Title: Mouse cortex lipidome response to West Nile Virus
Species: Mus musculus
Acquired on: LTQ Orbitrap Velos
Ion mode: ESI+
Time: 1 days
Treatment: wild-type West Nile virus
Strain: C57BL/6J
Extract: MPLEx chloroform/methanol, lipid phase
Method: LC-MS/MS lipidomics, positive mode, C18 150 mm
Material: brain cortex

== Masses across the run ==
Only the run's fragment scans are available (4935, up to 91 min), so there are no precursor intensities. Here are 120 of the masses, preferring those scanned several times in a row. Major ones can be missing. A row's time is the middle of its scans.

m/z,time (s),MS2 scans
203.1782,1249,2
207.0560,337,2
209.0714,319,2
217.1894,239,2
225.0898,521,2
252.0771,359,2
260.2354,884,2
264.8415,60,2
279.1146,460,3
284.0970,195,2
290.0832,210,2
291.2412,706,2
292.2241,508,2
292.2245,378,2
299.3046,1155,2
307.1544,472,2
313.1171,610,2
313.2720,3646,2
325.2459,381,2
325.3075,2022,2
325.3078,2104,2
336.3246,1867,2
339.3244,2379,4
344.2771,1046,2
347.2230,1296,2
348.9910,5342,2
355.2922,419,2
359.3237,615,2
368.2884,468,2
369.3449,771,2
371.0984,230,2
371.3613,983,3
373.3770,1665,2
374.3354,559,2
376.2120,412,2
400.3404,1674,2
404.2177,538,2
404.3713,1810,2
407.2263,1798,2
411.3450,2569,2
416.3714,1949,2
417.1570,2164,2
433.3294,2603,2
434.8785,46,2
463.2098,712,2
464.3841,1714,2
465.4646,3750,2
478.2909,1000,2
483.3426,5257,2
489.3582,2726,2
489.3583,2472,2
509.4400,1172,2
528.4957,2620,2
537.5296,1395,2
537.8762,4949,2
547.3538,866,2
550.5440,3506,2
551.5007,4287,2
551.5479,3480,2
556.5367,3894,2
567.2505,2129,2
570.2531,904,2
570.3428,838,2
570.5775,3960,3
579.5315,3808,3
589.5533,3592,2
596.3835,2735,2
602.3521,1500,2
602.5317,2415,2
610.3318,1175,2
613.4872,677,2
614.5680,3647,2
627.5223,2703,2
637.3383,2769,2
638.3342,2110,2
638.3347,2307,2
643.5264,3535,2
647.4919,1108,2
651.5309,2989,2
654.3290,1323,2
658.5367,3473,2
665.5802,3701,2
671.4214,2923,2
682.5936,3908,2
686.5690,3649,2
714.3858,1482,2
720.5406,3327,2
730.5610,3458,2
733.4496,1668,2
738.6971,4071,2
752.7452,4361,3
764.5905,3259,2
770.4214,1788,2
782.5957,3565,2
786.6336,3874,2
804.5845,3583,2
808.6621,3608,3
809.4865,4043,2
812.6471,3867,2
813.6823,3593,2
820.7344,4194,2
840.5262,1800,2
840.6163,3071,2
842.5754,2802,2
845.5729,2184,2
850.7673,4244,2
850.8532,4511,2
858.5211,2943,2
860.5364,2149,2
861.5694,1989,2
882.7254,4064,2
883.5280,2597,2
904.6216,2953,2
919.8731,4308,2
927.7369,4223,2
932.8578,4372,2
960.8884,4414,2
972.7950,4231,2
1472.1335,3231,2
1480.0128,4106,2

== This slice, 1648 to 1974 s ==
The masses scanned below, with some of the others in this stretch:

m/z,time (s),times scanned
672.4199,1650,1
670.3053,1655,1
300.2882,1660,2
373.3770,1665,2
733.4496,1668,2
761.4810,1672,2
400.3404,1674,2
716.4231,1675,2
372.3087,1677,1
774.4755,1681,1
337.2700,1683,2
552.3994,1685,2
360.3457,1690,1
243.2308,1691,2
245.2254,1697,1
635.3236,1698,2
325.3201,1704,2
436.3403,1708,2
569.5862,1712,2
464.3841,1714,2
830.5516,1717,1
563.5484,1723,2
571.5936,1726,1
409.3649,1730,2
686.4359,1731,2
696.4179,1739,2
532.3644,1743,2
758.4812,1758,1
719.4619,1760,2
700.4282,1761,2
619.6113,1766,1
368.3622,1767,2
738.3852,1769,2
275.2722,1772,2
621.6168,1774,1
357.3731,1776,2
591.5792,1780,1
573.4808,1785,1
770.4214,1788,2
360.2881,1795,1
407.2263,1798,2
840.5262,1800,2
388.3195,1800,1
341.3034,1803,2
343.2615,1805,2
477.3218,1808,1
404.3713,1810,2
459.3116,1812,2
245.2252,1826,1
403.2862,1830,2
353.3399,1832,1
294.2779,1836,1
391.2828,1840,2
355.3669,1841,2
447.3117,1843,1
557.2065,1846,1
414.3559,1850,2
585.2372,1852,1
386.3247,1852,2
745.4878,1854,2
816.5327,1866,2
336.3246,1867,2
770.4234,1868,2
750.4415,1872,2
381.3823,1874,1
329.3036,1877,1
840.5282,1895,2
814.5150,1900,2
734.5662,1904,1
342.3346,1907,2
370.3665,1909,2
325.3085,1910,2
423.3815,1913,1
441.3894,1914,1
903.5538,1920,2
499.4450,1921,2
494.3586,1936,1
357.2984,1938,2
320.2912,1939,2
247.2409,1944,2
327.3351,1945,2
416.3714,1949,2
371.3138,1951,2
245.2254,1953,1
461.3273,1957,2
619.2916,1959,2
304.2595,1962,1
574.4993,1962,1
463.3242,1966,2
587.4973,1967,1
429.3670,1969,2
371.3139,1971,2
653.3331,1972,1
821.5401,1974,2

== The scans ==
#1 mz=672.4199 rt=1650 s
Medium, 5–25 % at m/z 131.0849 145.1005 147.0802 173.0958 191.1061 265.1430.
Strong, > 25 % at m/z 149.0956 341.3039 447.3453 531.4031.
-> Neutral losses: C2H8NO4P to 531.4031. Tentative formulas, best first: C35H63NO9P+ 0.51. Under C35H63NO9P+: fragments: 531.4031 C33H55O5+, 447.3453 C28H47O4+, 341.3039 C21H41O3+, 265.1430 C15H21O4+, 191.1061 C12H15O2+, 173.0958 C12H13O+, 149.0956 C10H13O+, 147.0802 C10H11O+, 145.1005 C11H13+, 131.0849 C10H11+. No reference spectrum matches.

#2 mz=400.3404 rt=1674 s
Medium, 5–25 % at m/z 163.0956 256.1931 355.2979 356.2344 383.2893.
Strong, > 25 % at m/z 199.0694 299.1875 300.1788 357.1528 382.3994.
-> Best ion formula, uncertain: C23H46NO4+. Some main peaks are unassigned, so the spectrum may be mixed.

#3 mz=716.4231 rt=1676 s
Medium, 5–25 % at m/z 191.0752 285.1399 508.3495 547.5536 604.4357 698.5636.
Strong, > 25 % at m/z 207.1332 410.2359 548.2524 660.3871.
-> Tentative formulas, best first: C42H58N3O7+ 0.21. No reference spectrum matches.

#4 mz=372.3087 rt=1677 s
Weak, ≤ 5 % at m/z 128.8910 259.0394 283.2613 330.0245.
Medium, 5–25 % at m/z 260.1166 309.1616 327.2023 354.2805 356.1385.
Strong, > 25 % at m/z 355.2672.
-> Best ion formula, uncertain: C21H42NO4+. Some main peaks are unassigned, so the spectrum may be mixed.

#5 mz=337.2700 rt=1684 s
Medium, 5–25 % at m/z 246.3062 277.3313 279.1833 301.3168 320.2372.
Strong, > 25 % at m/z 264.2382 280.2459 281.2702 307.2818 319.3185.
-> Best ion formula, uncertain: C19H38NaO3+. Another ion of the same compound would help confirm this. Some main peaks are unassigned, so the spectrum may be mixed.

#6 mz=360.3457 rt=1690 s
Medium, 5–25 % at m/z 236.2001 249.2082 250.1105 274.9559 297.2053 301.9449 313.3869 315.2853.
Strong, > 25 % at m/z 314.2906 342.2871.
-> Ion formula C21H46NO3+; adduct and structure open. This scan alone may not settle the call. Some main peaks are unassigned, so the spectrum may be mixed.

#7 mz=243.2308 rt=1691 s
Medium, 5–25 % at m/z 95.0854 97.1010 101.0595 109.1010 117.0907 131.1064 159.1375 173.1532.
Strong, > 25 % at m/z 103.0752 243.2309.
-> Ion C15H31O2+, likely [M+H]+ of C15H30O2; structure open. Class: Fatty Acyls.
Peak formulas, by exact mass: 95.0854 = C7H11+ | 97.1010 = C7H13+ (C8H18O2 lost) | 101.0595 = C5H9O2+ (C10H22 lost) | 103.0752 = C5H11O2+ (C10H20 lost) | 109.1010 = C8H13+ | 117.0907 = C6H13O2+ (C9H18 lost) | 131.1064 = C7H15O2+ (C8H16 lost) | 159.1375 = C9H19O2+ (C6H12 lost) | 173.1532 = C10H21O2+ (C5H10 lost) | 243.2309 = C15H31O2+ (precursor)

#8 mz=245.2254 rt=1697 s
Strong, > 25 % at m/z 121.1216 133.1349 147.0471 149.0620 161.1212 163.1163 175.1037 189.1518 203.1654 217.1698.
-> Ion formula C18H29+; adduct and structure open. This scan alone may not settle the call. Some main peaks are unassigned, so the spectrum may be mixed.

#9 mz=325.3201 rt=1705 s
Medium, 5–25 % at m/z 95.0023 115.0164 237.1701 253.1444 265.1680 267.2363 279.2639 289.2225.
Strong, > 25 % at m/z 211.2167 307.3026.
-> Formula: undetermined. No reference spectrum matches.

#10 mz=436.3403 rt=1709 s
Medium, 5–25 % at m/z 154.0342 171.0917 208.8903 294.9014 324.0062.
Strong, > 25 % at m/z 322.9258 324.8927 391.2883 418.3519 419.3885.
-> Fragments with one fitting formula: 171.0917 C11H11N2+. Formula: undetermined. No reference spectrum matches.

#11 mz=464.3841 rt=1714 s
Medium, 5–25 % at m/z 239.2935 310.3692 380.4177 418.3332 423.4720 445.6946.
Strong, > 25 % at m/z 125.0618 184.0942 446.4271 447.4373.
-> Ion formula C25H55NO4P+; adduct and structure open. This scan alone may not settle the call.

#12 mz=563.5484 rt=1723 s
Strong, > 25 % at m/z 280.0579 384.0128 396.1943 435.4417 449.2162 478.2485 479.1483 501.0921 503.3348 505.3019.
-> Best ion formula, uncertain: C36H71N2O2+. Another ion of the same compound would help confirm this. Some main peaks are unassigned, so the spectrum may be mixed.

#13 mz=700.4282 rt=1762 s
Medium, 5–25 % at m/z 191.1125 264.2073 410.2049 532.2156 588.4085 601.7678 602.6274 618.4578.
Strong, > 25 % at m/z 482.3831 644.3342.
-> Best ion formula, uncertain: C42H58N3O6+. Another ion of the same compound would help confirm this.

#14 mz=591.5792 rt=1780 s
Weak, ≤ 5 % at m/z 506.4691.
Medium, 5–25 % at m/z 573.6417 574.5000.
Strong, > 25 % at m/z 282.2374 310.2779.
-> Best ion formula, uncertain: C38H75N2O2+. This scan alone may not settle the call. Some main peaks are unassigned, so the spectrum may be mixed.

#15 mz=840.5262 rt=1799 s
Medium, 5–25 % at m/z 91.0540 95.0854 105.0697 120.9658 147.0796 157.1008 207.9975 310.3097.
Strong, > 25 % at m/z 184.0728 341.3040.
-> Fragments with one fitting formula: 157.1008 C12H13+, 105.0697 C8H9+, 95.0854 C7H11+, 91.0540 C7H7+. Formula: undetermined. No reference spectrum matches.

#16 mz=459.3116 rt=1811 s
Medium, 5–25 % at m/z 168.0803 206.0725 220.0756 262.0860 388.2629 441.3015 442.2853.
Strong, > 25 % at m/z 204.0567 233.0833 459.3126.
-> Neutral losses: NH3 to 442.2853, H2O to 441.3015. Tentative formulas, best first: C28H44ClN2O+ 0.25. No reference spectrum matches.

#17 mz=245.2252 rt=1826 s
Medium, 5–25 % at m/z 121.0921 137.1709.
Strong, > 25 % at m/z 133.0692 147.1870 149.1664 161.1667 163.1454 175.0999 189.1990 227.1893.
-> Best ion formula, uncertain: C18H29+. Another ion of the same compound would help confirm this. Some main peaks are unassigned, so the spectrum may be mixed.

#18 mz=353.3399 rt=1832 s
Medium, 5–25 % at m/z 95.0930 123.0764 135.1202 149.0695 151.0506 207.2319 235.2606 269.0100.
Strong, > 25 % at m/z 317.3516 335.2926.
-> Ion formula C23H45O2+; adduct and structure open. This scan alone may not settle the call.

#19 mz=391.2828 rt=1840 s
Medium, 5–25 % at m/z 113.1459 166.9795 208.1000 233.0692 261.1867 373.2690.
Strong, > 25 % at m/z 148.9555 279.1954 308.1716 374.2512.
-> Best ion formula, uncertain: C24H39O4+.

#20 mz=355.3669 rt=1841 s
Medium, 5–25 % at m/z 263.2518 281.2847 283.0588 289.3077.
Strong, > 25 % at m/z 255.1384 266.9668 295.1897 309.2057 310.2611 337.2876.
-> Likely siloxane background ion. This scan alone may not settle the call.

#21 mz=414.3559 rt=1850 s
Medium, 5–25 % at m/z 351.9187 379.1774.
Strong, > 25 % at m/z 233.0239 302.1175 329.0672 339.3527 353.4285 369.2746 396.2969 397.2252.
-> Best ion formula, uncertain: C24H48NO4+.

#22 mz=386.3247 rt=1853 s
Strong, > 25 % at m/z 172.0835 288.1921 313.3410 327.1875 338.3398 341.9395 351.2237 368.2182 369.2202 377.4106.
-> Best ion formula, uncertain: C22H44NO4+. Some main peaks are unassigned, so the spectrum may be mixed.

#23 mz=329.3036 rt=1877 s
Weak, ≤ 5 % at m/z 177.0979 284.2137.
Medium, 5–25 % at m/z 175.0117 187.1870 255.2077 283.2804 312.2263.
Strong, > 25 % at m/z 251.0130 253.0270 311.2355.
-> Best ion formula, uncertain: C20H41O3+. Some main peaks are unassigned, so the spectrum may be mixed.

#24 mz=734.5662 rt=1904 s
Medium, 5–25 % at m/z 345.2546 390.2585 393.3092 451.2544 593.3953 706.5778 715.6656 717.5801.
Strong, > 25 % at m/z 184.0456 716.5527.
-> Best ion formula, uncertain: C40H81NO8P+.

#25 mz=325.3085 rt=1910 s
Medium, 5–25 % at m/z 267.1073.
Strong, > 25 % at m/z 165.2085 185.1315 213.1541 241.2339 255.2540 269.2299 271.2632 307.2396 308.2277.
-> Ion formula C21H41O2+; adduct and structure open. This scan alone may not settle the call.

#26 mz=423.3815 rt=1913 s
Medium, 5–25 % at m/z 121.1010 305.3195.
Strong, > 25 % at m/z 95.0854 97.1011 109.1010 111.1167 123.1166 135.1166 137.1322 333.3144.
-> Best ion formula, uncertain: C27H51O3+.
Peak formulas, by exact mass: 95.0854 = C7H11+ | 97.1011 = C7H13+ | 109.1010 = C8H13+ | 111.1167 = C8H15+ | 121.1010 = C9H13+ | 123.1166 = C9H15+ | 135.1166 = C10H15+ | 137.1322 = C10H17+ | 305.3195 = C22H41+ (C5H10O3 lost) | 333.3144 = C23H41O+ (C4H10O2 lost)

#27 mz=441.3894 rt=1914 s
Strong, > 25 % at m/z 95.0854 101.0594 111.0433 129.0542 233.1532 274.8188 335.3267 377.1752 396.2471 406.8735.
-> Best ion formula, uncertain: C27H53O4+. This scan alone may not settle the call.

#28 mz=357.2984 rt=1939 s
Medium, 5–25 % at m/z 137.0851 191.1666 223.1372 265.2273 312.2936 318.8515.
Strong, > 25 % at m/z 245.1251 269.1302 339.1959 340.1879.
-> Best ion formula, uncertain: C21H41O4+. This scan alone may not settle the call. Some main peaks are unassigned, so the spectrum may be mixed.

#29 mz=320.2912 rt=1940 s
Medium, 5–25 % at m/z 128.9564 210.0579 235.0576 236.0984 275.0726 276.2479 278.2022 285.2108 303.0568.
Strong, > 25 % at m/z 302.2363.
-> Best ion formula, uncertain: C19H39NNaO+. This scan alone may not settle the call. Some main peaks are unassigned, so the spectrum may be mixed.

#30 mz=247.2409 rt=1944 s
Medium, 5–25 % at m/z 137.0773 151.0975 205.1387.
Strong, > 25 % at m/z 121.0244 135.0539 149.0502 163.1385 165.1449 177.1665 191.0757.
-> Ion formula C18H31+; adduct and structure open. This scan alone may not settle the call. Some main peaks are unassigned, so the spectrum may be mixed.

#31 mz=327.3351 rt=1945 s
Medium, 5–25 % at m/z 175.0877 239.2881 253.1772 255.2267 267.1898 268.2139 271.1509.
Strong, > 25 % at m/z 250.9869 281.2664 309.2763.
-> Best ion formula, uncertain: C20H43N2O+. Another ion of the same compound would help confirm this.

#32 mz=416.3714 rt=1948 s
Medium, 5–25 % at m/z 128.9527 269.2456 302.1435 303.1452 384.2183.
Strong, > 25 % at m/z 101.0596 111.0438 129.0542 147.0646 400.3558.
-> Ion C24H50NO4+, likely [M+NH4]+ of C24H46O4; structure open. Class: Fatty Acyls.
Candidates for C24H46O4 [M+NH4]+, with the chance of each: 6-octadecoxy-6-oxohexanoic acid, CCCCCCCCCCCCCCCCCCOC(=O)CCCCC(=O)O, p=8% | 6-(16-methylheptadecoxy)-6-oxohexanoic acid, CC(C)CCCCCCCCCCCCCCCOC(=O)CCCCC(=O)O, p=7% | bis(7-methyloctyl) hexanedioate, CC(C)CCCCCCOC(=O)CCCCC(=O)OCCCCCCC(C)C, p=6% | other, p=79%
Peak formulas, by exact mass: 101.0596 = C5H9O2+ | 111.0438 = C6H7O2+ | 129.0542 = C6H9O3+ | 147.0646 = C6H11O4+ | 269.2456 = C17H33O2+ (C7H17NO2 lost)

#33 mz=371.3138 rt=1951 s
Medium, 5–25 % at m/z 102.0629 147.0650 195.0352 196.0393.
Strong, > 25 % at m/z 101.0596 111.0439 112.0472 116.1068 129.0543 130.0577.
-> [M+H]+ of C22H42O4; best candidate, uncertain: Di(2-ethylhexyl) adipate, CCCCC(CC)COC(=O)CCCCC(=O)OCC(CC)CCCC.
Candidates for C22H42O4 [M+H]+, with the chance of each: Di(2-ethylhexyl) adipate, CCCCC(CC)COC(=O)CCCCC(=O)OCC(CC)CCCC, p=69% | Dioctyl adipate, CCCCCCCCOC(=O)CCCCC(=O)OCCCCCCCC, p=8% | other, p=23%
Peak formulas, by exact mass: 101.0596 = C5H9O2+ | 111.0439 = C6H7O2+ | 129.0543 = C6H9O3+ | 147.0650 = C6H11O4+

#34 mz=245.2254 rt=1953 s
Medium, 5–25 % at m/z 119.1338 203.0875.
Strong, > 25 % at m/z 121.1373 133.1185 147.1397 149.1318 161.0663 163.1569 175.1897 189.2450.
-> Best ion formula, uncertain: C18H29+. Another ion of the same compound would help confirm this. Some main peaks are unassigned, so the spectrum may be mixed.

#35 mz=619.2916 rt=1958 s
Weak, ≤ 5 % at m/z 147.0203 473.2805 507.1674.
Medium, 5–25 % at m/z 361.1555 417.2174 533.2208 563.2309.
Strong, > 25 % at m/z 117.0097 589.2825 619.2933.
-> Neutral losses: CH2O to 589.2825, C4H8 to 563.2309. Formula: undetermined. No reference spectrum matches.

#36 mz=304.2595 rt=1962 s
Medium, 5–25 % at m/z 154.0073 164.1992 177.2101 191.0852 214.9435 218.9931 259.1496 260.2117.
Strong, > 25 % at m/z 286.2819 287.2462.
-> Ion formula C18H35NNaO+; adduct and structure open. Another ion of the same compound would help confirm this.

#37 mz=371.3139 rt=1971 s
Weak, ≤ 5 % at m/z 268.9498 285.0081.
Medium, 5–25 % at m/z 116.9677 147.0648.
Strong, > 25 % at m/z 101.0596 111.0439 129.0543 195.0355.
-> Likely Di(2-ethylhexyl) adipate, CCCCC(CC)COC(=O)CCCCC(=O)OCC(CC)CCCC or a close isomer (C22H42O4, [M+H]+). Class: Fatty Acyls.
Candidates for C22H42O4 [M+H]+, with the chance of each: Di(2-ethylhexyl) adipate, CCCCC(CC)COC(=O)CCCCC(=O)OCC(CC)CCCC, p=40% | Dioctyl adipate, CCCCCCCCOC(=O)CCCCC(=O)OCCCCCCCC, p=5% | other, p=55%
Peak formulas, by exact mass: 101.0596 = C5H9O2+ | 111.0439 = C6H7O2+ | 129.0543 = C6H9O3+ | 147.0648 = C6H11O4+

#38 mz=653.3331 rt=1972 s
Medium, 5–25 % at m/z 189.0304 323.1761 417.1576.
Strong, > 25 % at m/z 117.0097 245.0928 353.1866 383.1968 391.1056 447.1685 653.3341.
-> Best ion formula, uncertain: C34H55O8P2+.
Peak formulas, by exact mass: 189.0304 = C7H10O4P+ | 245.0928 = C11H18O4P+ | 323.1761 = C18H28O3P+ | 353.1866 = C19H30O4P+ | 383.1968 = C20H32O5P+ | 391.1056 = C16H25O7P2+ | 417.1576 = C19H31O6P2+ | 447.1685 = C20H33O7P2+ | 653.3341 = C34H55O8P2+ (precursor)

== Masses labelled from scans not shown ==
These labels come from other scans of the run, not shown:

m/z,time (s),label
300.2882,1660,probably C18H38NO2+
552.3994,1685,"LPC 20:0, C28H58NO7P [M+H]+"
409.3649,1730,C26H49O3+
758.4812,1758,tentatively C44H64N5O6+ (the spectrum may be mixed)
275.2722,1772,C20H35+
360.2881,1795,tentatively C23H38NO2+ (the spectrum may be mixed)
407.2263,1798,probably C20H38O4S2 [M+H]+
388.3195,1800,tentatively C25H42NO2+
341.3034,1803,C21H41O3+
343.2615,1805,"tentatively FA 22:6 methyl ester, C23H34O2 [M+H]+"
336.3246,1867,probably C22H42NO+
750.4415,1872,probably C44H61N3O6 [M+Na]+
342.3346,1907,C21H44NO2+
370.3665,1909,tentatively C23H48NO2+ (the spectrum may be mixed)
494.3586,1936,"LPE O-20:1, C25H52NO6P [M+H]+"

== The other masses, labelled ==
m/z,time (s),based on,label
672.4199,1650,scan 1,unknown
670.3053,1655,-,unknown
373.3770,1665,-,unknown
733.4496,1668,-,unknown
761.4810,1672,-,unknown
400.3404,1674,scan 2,tentatively C23H46NO4+ (the spectrum may be mixed)
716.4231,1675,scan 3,unknown
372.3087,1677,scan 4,tentatively C21H42NO4+ (the spectrum may be mixed)
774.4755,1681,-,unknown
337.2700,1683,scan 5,tentatively C19H38NaO3+ (the spectrum may be mixed)
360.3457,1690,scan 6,probably C21H46NO3+ (the spectrum may be mixed)
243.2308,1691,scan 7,probably C15H30O2 [M+H]+
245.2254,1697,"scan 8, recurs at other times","probably C18H29+ (the spectrum may be mixed) (perhaps background, or a peak's tail)"
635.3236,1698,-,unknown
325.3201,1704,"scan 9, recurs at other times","unknown (perhaps background, or a peak's tail)"
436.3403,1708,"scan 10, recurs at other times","unknown (perhaps background, or a peak's tail)"
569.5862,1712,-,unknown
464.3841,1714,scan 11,probably C25H55NO4P+
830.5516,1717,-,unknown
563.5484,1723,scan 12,tentatively C36H71N2O2+ (the spectrum may be mixed)
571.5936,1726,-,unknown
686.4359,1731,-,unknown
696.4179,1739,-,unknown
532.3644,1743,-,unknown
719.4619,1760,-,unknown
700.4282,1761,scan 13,tentatively C42H58N3O6+
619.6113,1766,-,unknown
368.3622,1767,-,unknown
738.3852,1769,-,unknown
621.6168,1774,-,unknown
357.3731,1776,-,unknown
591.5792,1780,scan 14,tentatively C38H75N2O2+ (the spectrum may be mixed)
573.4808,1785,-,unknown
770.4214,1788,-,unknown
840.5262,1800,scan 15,unknown
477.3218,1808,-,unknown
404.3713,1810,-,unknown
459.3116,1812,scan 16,unknown
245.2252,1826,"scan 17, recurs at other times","tentatively C18H29+ (the spectrum may be mixed) (perhaps background, or a peak's tail)"
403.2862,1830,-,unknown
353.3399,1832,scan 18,probably C23H45O2+
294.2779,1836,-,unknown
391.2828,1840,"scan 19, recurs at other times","tentatively C24H39O4+ (perhaps background, or a peak's tail)"
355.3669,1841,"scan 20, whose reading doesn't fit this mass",unknown
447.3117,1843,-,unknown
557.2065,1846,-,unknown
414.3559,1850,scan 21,tentatively C24H48NO4+
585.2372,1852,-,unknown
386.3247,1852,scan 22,tentatively C22H44NO4+ (the spectrum may be mixed)
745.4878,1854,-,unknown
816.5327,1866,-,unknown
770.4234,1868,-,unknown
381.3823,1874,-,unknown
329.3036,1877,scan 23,tentatively C20H41O3+ (the spectrum may be mixed)
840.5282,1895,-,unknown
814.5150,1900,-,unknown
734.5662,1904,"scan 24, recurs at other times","tentatively C40H81NO8P+ (perhaps background, or a peak's tail)"
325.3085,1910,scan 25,probably C21H41O2+
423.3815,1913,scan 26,tentatively C27H51O3+
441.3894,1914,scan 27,tentatively C27H53O4+
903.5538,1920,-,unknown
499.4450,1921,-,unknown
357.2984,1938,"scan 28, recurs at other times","tentatively C21H41O4+ (the spectrum may be mixed) (perhaps background, or a peak's tail)"
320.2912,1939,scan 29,tentatively C19H39NNaO+ (the spectrum may be mixed)
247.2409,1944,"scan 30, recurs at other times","probably C18H31+ (the spectrum may be mixed) (perhaps background, or a peak's tail)"
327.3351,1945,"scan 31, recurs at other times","tentatively C20H43N2O+ (perhaps background, or a peak's tail)"
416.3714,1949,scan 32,probably C24H46O4 [M+NH4]+
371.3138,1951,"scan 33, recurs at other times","tentatively Di(2-ethylhexyl) adipate, C22H42O4 [M+H]+, usually a lab contaminant (perhaps background, or a peak's tail)"
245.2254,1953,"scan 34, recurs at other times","tentatively C18H29+ (the spectrum may be mixed) (perhaps background, or a peak's tail)"
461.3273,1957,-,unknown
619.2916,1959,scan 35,unknown
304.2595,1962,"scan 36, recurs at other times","probably C18H35NNaO+ (perhaps background, or a peak's tail)"
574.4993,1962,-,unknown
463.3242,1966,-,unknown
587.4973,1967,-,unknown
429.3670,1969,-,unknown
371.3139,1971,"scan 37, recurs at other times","likely Di(2-ethylhexyl) adipate or an isomer, C22H42O4 [M+H]+, usually a lab contaminant (perhaps background, or a peak's tail)"
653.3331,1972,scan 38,tentatively C34H55O8P2+
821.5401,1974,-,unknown